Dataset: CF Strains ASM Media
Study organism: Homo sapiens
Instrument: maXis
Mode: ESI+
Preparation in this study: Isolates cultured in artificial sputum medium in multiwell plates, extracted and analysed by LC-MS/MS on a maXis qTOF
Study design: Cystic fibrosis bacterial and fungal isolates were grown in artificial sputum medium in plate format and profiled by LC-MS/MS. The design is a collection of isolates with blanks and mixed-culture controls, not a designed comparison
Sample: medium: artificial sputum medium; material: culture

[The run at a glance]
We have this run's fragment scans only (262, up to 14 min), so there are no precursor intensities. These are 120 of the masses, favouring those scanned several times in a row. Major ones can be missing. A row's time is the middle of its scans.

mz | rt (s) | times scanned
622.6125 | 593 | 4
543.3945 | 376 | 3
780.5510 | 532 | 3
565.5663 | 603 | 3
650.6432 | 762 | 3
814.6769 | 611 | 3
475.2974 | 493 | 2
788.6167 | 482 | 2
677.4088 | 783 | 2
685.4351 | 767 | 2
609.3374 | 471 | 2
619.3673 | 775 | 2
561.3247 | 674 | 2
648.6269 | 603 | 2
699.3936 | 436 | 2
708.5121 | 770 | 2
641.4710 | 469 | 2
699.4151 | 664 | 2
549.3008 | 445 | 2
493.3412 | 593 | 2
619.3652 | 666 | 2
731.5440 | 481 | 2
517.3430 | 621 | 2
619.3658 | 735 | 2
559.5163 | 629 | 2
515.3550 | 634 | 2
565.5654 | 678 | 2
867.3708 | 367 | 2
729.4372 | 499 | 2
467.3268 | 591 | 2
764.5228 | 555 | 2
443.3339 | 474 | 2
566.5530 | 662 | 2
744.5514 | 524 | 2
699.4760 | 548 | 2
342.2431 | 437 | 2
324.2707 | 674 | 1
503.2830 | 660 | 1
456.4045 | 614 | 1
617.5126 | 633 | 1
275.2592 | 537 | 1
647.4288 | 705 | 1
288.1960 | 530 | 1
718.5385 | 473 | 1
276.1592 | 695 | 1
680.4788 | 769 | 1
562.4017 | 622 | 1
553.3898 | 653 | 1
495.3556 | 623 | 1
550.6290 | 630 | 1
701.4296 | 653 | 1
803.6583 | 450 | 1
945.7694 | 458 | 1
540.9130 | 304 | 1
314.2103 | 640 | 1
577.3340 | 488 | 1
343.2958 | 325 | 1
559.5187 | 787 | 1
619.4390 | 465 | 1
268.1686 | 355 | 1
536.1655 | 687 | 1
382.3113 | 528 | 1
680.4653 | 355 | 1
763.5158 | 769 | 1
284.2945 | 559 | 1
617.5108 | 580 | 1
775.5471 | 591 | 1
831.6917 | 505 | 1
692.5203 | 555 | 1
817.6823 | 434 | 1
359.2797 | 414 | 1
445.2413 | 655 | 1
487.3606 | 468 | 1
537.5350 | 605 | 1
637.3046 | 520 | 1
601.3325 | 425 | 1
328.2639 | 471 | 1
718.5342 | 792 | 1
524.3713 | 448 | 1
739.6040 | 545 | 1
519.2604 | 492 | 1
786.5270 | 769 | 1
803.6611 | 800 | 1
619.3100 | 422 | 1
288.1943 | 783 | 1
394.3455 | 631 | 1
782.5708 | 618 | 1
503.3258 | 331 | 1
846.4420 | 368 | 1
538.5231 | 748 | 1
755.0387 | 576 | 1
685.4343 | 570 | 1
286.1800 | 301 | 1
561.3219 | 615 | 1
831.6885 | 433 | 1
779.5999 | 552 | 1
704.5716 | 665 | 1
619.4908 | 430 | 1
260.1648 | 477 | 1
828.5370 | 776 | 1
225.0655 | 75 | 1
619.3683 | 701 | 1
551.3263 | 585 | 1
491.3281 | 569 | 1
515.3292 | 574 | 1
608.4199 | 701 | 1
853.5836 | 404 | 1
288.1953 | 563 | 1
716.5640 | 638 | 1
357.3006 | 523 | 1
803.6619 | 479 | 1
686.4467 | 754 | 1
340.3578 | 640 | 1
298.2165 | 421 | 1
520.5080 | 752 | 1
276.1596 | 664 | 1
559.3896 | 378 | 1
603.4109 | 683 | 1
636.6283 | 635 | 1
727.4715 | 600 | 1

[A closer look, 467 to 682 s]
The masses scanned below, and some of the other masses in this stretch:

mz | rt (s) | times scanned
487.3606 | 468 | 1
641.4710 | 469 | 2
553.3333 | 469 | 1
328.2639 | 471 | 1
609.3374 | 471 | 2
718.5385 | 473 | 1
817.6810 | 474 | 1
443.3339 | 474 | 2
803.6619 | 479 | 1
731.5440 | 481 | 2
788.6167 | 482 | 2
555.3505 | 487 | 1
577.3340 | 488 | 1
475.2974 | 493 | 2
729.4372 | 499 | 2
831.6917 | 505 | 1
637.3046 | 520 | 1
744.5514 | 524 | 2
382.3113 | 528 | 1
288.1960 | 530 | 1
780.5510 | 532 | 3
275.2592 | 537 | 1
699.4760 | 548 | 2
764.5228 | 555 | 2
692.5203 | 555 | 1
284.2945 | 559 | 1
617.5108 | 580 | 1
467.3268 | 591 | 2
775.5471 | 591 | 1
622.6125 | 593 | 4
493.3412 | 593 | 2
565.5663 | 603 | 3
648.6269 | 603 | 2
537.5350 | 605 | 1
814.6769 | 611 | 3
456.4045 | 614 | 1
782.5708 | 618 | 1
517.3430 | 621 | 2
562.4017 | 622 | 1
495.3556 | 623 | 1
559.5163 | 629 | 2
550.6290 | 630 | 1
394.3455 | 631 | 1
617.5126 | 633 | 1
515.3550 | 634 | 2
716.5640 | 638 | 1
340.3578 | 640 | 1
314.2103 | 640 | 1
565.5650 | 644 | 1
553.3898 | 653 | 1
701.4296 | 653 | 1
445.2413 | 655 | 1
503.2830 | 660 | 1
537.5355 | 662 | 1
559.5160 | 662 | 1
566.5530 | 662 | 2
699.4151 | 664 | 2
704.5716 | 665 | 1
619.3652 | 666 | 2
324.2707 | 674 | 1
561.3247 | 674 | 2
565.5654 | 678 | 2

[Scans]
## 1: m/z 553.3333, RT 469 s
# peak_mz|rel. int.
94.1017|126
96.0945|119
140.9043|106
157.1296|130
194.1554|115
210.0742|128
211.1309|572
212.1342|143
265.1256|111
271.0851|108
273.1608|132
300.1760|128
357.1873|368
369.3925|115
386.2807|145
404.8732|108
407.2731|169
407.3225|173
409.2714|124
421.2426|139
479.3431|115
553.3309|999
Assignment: Ion formula C28H50NaO9+; adduct and structure open. A better scan would help confirm this.

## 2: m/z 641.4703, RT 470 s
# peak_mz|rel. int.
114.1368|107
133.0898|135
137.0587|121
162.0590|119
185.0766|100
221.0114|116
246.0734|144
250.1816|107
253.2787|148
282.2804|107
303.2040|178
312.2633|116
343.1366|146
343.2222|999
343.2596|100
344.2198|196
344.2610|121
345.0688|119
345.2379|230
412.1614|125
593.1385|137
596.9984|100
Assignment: Tentative composition C38H66NaO6+. A better scan would help confirm this.

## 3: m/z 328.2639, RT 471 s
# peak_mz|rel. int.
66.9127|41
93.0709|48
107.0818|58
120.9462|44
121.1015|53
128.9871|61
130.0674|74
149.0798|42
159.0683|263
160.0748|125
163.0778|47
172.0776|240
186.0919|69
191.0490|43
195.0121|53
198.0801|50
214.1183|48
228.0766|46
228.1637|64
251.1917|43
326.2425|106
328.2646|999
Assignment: C22H34NO+; most likely C22H33NO as [M+H]+. No structure assigned.

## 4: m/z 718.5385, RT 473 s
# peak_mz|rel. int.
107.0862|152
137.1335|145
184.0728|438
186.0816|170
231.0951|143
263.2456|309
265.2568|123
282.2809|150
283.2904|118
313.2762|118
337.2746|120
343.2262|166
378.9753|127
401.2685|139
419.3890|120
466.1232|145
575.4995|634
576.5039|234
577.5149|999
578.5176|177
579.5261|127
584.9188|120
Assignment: Tentative composition C39H77NO8P+. (p = 0.87). Likely class: Glycerophospholipids.
Peak formulas, by exact mass:
- 107.0862 = C8H11+
- 137.1335 = C10H17+
- 184.0728 = C5H15NO4P+
- 282.2809 = C18H36NO+
- 337.2746 = C21H37O3+
- 401.2685 = C18H42O7P+
- 419.3890 = C28H51O2+

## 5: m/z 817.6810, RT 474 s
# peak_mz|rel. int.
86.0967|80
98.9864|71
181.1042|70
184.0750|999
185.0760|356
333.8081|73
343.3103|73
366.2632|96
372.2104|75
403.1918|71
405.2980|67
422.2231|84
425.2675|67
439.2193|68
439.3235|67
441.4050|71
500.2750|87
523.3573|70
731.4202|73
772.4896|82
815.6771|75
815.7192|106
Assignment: Likely the lipid PC O-38:2 (C46H90NO7P, [M+NH4]+). (p = 0.74).
Peak formulas, by exact mass:
- 86.0967 = C5H12N+
- 184.0750 = C12H10NO+
- 366.2632 = C21H36NO4+
- 441.4050 = C26H53N2O3+

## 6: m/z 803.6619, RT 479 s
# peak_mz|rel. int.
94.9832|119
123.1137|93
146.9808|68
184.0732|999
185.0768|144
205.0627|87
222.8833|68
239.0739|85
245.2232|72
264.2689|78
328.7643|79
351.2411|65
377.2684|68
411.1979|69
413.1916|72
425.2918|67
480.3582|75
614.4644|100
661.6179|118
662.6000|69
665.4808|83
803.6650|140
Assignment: Ion formula C45H92N2O7P+; adduct and structure open. A better scan would help confirm this. (p = 0.93).
Peak formulas, by exact mass:
- 184.0732 = C5H15NO4P+
- 205.0627 = C8H14O4P+
- 245.2232 = C13H29N2O2+
- 264.2689 = C18H34N+
- 377.2684 = C23H37O4+
- 803.6650 = precursor

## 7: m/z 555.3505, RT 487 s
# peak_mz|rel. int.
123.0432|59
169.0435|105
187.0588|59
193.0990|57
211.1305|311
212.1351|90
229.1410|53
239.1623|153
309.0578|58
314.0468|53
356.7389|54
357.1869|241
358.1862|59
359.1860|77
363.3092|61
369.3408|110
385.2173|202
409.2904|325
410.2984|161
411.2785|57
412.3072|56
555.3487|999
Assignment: Tentative composition C28H52NaO9+. (p = 0.59).
Peak formulas, by exact mass:
- 123.0432 = C7H7O2+
- 211.1305 = C10H20NaO3+
- 229.1410 = C10H22NaO4+
- 357.1869 = C16H30NaO7+ (loss of C12H22O2)
- 363.3092 = C20H43O5+ (loss of C8H9NaO4)
- 385.2173 = C18H34NaO7+ (loss of C10H18O2)
- 409.2904 = C22H42NaO5+ (loss of C6H10O4)
- 555.3487 = precursor

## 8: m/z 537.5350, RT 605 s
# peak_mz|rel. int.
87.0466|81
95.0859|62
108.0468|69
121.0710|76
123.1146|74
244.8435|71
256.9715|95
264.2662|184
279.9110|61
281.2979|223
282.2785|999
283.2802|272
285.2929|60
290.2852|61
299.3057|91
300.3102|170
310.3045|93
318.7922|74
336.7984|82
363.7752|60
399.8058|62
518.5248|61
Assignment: Tentative composition C34H69N2O2+. (p = 0.80).
Possible structures for C34H68N2O2 [M+H]+ (probability):
- N-[2-(hexadecanoylamino)ethyl]hexadecanamide, CCCCCCCCCCCCCCCC(=O)NCCNC(=O)CCCCCCCCCCCCCCC: 37%
- 2-hexyl-N-[2-(2-hexyldecanoylamino)ethyl]decanamide, CCCCCCCCC(CCCCCC)C(=O)NCCNC(=O)C(CCCCCC)CCCCCCCC: 3%
- none of these: 60%
Peak formulas, by exact mass:
- 95.0859 = C7H11+
- 282.2785 = C18H36NO+
- 290.2852 = C20H36N+
- 299.3057 = C18H39N2O+

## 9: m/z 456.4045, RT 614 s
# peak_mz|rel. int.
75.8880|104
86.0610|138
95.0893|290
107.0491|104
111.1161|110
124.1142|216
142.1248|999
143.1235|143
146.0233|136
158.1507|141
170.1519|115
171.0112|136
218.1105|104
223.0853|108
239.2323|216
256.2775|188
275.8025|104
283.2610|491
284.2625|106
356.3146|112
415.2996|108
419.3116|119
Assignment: Tentative composition C27H54NO4+. Much of the strong signal is not assigned to this ion.

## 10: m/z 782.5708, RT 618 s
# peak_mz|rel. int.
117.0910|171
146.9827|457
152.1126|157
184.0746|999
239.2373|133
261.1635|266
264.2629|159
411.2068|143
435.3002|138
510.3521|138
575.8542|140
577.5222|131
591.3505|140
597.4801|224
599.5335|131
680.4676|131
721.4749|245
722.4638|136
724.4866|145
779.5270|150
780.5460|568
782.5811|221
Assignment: Likely the lipid PC 36:4 (C44H80NO8P, [M+H]+). (p = 0.74).
Peak formulas, by exact mass:
- 117.0910 = C6H13O2+
- 239.2373 = C16H31O+
- 411.2068 = C25H32O3P+
- 435.3002 = C26H44O3P+
- 510.3521 = C25H53NO7P+
- 680.4676 = C38H67NO7P+ (loss of C6H14O)
- 724.4866 = C40H71NO8P+ (loss of C4H10)

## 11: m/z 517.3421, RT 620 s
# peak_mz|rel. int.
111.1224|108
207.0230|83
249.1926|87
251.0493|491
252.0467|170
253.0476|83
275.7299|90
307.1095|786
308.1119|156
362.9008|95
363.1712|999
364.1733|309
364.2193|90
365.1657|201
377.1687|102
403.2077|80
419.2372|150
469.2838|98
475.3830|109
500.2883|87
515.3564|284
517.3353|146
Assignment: C31H50O4P+; most likely C31H49O4P as [M+H]+. No structure assigned. (p = 0.89). Likely class: Organic phosphoric acids and derivatives.
Possible structures for C31H49O4P [M+H]+ (probability):
- CC(C)OP(=O)(Oc1ccc(C(C)(C)C)cc1C(C)(C)C)Oc1ccc(C(C)(C)C)cc1C(C)(C)C (in silico): 14%
- CCCOP(=O)(Oc1ccc(C(C)(C)C)cc1C(C)(C)C)Oc1ccc(C(C)(C)C)cc1C(C)(C)C (in silico): 6%
- none of these: 80%
Peak formulas, by exact mass:
- 307.1095 = C16H20O4P+
- 363.1712 = C20H28O4P+ (loss of C11H22)
- 419.2372 = C24H36O4P+ (loss of C7H14)
- 469.2838 = C29H42O3P+

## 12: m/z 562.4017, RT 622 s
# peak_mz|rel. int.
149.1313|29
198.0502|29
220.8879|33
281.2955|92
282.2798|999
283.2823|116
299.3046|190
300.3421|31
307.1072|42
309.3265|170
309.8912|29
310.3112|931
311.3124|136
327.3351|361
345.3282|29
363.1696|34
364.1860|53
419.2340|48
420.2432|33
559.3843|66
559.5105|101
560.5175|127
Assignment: Tentative composition C33H57NO4P+. (p = 0.52).
Possible structures for C33H53O4P [M+NH4]+ (probability):
- bis(2,4-ditert-butylphenyl) pentyl phosphate, CCCCCOP(=O)(Oc1ccc(C(C)(C)C)cc1C(C)(C)C)Oc1ccc(C(C)(C)C)cc1C(C)(C)C: 12%
- none of these: 88%
Peak formulas, by exact mass:
- 282.2798 = C18H36NO+
- 307.1072 = C16H20O4P+
- 310.3112 = C20H40NO+
- 419.2340 = C24H36O4P+ (loss of C9H21N)

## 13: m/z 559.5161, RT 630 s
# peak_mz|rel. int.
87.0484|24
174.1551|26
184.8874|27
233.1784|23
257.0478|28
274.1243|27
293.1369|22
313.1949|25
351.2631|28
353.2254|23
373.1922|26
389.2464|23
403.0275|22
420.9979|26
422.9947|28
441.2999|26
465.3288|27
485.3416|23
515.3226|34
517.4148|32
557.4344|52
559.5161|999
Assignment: Tentative composition C34H68N2NaO2+. Another ion of the same compound would help confirm this.

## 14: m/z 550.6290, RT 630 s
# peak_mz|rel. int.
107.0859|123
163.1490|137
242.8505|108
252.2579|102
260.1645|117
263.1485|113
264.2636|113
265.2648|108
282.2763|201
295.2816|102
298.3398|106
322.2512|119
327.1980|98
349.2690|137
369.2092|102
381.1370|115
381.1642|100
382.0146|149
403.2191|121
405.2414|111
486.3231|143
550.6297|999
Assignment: Tentative composition C38H80N+. Much of the strong signal is not assigned to this ion.

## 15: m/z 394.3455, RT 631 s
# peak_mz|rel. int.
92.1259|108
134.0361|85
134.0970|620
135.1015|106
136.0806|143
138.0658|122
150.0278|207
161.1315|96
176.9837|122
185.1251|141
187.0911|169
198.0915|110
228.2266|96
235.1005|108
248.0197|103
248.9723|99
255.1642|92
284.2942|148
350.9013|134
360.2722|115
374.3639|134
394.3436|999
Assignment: Ion formula C28H44N+; adduct and structure open. A better scan would help confirm this. Much of the strong signal is not assigned to this ion.

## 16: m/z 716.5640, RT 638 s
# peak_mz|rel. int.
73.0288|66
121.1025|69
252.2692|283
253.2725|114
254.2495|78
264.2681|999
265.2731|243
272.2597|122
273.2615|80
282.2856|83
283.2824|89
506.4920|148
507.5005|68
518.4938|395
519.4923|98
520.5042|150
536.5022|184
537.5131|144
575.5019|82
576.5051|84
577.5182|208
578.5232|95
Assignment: C40H78NO9+; most likely C40H77NO9 as [M+H]+. No structure assigned. (p = 0.83).
Peak formulas, by exact mass:
- 73.0288 = C3H5O2+
- 121.1025 = C9H13+
- 252.2692 = C17H34N+
- 254.2495 = C16H32NO+
- 264.2681 = C18H34N+
- 272.2597 = C16H34NO2+
- 506.4920 = C33H64NO2+
- 518.4938 = C34H64NO2+ (loss of C6H14O7)
- 519.4923 = C38H63+
- 536.5022 = C34H66NO3+ (loss of C6H12O6)
- 575.5019 = C37H67O4+
- 577.5182 = C37H69O4+ (loss of C3H9NO5)

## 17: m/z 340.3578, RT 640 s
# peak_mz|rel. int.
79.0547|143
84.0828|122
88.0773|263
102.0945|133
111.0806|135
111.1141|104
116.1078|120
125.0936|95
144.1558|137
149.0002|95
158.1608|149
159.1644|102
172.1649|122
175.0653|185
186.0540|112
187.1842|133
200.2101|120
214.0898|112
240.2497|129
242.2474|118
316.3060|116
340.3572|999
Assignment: Tentative composition C22H46NO+. Much of the strong signal is not assigned to this ion.

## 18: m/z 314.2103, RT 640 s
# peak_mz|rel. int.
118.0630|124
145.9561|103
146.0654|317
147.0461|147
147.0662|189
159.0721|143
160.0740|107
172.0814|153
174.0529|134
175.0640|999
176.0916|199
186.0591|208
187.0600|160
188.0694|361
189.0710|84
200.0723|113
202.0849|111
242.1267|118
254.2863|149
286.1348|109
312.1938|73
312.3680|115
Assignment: Tentative composition C20H28NO2+. Much of the strong signal is not assigned to this ion.

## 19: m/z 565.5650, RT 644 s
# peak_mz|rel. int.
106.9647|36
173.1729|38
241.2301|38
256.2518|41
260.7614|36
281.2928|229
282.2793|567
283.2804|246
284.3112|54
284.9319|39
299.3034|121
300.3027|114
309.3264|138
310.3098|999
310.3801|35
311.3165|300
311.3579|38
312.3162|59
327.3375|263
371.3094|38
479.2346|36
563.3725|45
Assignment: Likely N-[2-(hexadecanoylamino)ethyl]octadecanamide, CCCCCCCCCCCCCCCCCC(=O)NCCNC(=O)CCCCCCCCCCCCCCC or a close isomer (C36H72N2O2, [M+H]+). (p = 0.71).
Peak formulas, by exact mass:
- 282.2793 = C18H36NO+
- 299.3034 = C18H39N2O+
- 309.3264 = C20H41N2+
- 310.3098 = C20H40NO+
- 327.3375 = C20H43N2O+

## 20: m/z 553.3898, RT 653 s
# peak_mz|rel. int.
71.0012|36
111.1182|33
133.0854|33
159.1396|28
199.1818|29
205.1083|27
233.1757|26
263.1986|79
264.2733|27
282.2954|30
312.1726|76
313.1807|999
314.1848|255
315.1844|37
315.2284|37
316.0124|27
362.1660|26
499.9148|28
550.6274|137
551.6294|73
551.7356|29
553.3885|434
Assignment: Tentative composition C30H58NaO5S+. (p = 0.67).
Possible structures for C30H58O5S [M+Na]+ (probability):
- Didodecyl 3,3'-sulphinylbispropionate, CCCCCCCCCCCCOC(=O)CC[S+]([O-])CCC(=O)OCCCCCCCCCCCC: 35%
- none of these: 65%

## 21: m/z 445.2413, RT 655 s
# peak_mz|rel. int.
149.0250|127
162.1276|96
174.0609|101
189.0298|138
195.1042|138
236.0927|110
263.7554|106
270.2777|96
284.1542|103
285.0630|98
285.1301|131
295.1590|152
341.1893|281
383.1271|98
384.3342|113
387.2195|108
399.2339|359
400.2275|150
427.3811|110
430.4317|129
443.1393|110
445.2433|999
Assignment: Mass differences fit CH2O2 to 399.2339. Low-mass fragments fit 162.1276 C11H16N+.

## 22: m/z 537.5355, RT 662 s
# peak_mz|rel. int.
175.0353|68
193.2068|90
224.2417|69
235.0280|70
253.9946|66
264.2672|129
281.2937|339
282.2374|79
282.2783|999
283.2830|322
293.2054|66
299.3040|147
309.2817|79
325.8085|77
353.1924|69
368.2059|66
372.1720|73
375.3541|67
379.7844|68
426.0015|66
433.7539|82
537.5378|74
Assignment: C34H69N2O2+; most likely C34H68N2O2 as [M+H]+. No structure assigned. (p = 0.71).
Possible structures for C34H68N2O2 [M+H]+ (probability):
- N-[2-(hexadecanoylamino)ethyl]hexadecanamide, CCCCCCCCCCCCCCCC(=O)NCCNC(=O)CCCCCCCCCCCCCCC: 20%
- 2-hexyl-N-[2-(2-hexyldecanoylamino)ethyl]decanamide, CCCCCCCCC(CCCCCC)C(=O)NCCNC(=O)C(CCCCCC)CCCCCCCC: 4%
- none of these: 76%
Peak formulas, by exact mass:
- 264.2672 = C18H34N+
- 281.2937 = C18H37N2+
- 282.2783 = C18H36NO+
- 299.3040 = C18H39N2O+
- 537.5378 = precursor

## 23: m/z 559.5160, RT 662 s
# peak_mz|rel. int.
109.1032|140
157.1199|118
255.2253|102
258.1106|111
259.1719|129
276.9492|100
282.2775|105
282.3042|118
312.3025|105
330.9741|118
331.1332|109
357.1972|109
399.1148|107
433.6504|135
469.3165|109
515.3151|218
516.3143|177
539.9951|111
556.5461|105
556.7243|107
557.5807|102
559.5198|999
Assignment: Elutes with scan 22, and together they fit one molecule, C34H68N2O2, as [M+H]+ there and [M+Na]+ here. That would make the ion C34H68N2NaO2+.

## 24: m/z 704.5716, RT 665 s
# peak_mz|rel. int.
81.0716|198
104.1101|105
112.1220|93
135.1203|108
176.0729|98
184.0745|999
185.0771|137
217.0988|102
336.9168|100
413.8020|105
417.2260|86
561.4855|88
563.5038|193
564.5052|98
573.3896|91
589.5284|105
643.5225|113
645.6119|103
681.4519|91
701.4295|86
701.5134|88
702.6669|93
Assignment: A weak lead: SM 33:2;O2, C38H75N2O6P, [M+NH4]+. (p = 0.57).
Peak formulas, by exact mass:
- 643.5225 = C36H72N2O5P+ (loss of C2H7NO)

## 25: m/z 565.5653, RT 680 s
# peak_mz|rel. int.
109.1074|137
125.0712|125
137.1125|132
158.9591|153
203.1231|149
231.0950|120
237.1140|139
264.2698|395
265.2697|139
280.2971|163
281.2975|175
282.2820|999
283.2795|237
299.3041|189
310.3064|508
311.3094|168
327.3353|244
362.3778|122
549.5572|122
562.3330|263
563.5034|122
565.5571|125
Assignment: Tentative composition C36H73N2O2+. A better scan would help confirm this. Much of the strong signal is not assigned to this ion.

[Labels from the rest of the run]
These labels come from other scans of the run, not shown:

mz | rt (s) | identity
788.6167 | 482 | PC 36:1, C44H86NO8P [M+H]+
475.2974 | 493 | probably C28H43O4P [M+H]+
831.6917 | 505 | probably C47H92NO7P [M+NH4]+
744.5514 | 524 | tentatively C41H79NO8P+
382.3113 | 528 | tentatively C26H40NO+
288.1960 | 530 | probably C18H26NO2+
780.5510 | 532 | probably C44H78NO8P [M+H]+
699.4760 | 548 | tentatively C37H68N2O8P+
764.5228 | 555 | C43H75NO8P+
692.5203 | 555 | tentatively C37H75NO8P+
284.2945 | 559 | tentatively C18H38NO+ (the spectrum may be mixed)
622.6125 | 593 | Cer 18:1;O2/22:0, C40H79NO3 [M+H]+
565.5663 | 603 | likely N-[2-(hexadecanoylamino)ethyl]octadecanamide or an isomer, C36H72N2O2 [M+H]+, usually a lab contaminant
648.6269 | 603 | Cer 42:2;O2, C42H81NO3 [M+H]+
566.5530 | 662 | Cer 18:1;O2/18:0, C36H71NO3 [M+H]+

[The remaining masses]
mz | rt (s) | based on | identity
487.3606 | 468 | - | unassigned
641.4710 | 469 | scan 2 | tentatively C38H66NaO6+
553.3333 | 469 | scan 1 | probably C28H50NaO9+
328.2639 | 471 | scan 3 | probably C22H33NO [M+H]+
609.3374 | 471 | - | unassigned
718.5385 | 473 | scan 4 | tentatively C39H77NO8P+
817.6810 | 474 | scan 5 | likely PC O-38:2, C46H90NO7P [M+NH4]+
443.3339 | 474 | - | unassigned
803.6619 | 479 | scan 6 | probably C45H92N2O7P+
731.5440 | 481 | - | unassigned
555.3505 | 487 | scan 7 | tentatively C28H52NaO9+
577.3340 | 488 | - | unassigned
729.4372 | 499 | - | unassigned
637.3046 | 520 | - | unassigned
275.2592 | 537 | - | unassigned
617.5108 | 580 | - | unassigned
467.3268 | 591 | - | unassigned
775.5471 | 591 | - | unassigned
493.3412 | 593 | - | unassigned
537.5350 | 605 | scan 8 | tentatively C34H69N2O2+
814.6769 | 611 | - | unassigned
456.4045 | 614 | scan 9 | tentatively C27H54NO4+ (the spectrum may be mixed)
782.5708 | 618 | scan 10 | likely PC 36:4, C44H80NO8P [M+H]+
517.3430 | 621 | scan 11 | probably C31H49O4P [M+H]+
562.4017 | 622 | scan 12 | tentatively C33H57NO4P+
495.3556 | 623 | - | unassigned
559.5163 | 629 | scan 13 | tentatively C34H68N2NaO2+
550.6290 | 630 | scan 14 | tentatively C38H80N+ (the spectrum may be mixed)
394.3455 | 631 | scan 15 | probably C28H44N+ (the spectrum may be mixed)
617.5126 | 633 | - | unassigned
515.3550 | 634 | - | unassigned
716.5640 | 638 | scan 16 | probably C40H77NO9 [M+H]+
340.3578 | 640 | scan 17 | tentatively C22H46NO+ (the spectrum may be mixed)
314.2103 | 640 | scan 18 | tentatively C20H28NO2+ (the spectrum may be mixed)
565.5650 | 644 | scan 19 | likely N-[2-(hexadecanoylamino)ethyl]octadecanamide or an isomer, C36H72N2O2 [M+H]+, usually a lab contaminant
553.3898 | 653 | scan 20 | tentatively C30H58NaO5S+
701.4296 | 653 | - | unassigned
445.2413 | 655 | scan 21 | unassigned
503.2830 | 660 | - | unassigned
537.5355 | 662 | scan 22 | probably C34H68N2O2 [M+H]+
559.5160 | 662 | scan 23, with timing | probably [M+Na]+ of the molecule that gives 537.5355 (C34H68N2O2)
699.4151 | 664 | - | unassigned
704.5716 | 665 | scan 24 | tentatively SM 33:2;O2, C38H75N2O6P [M+NH4]+
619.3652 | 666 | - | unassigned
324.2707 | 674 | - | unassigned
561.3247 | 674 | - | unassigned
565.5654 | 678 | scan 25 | tentatively C36H73N2O2+ (the spectrum may be mixed)

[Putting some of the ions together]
- At 662 s, 2 masses probably come from one molecule, C34H68N2O2: 537.5355 [M+H]+ and 559.5160 [M+Na]+.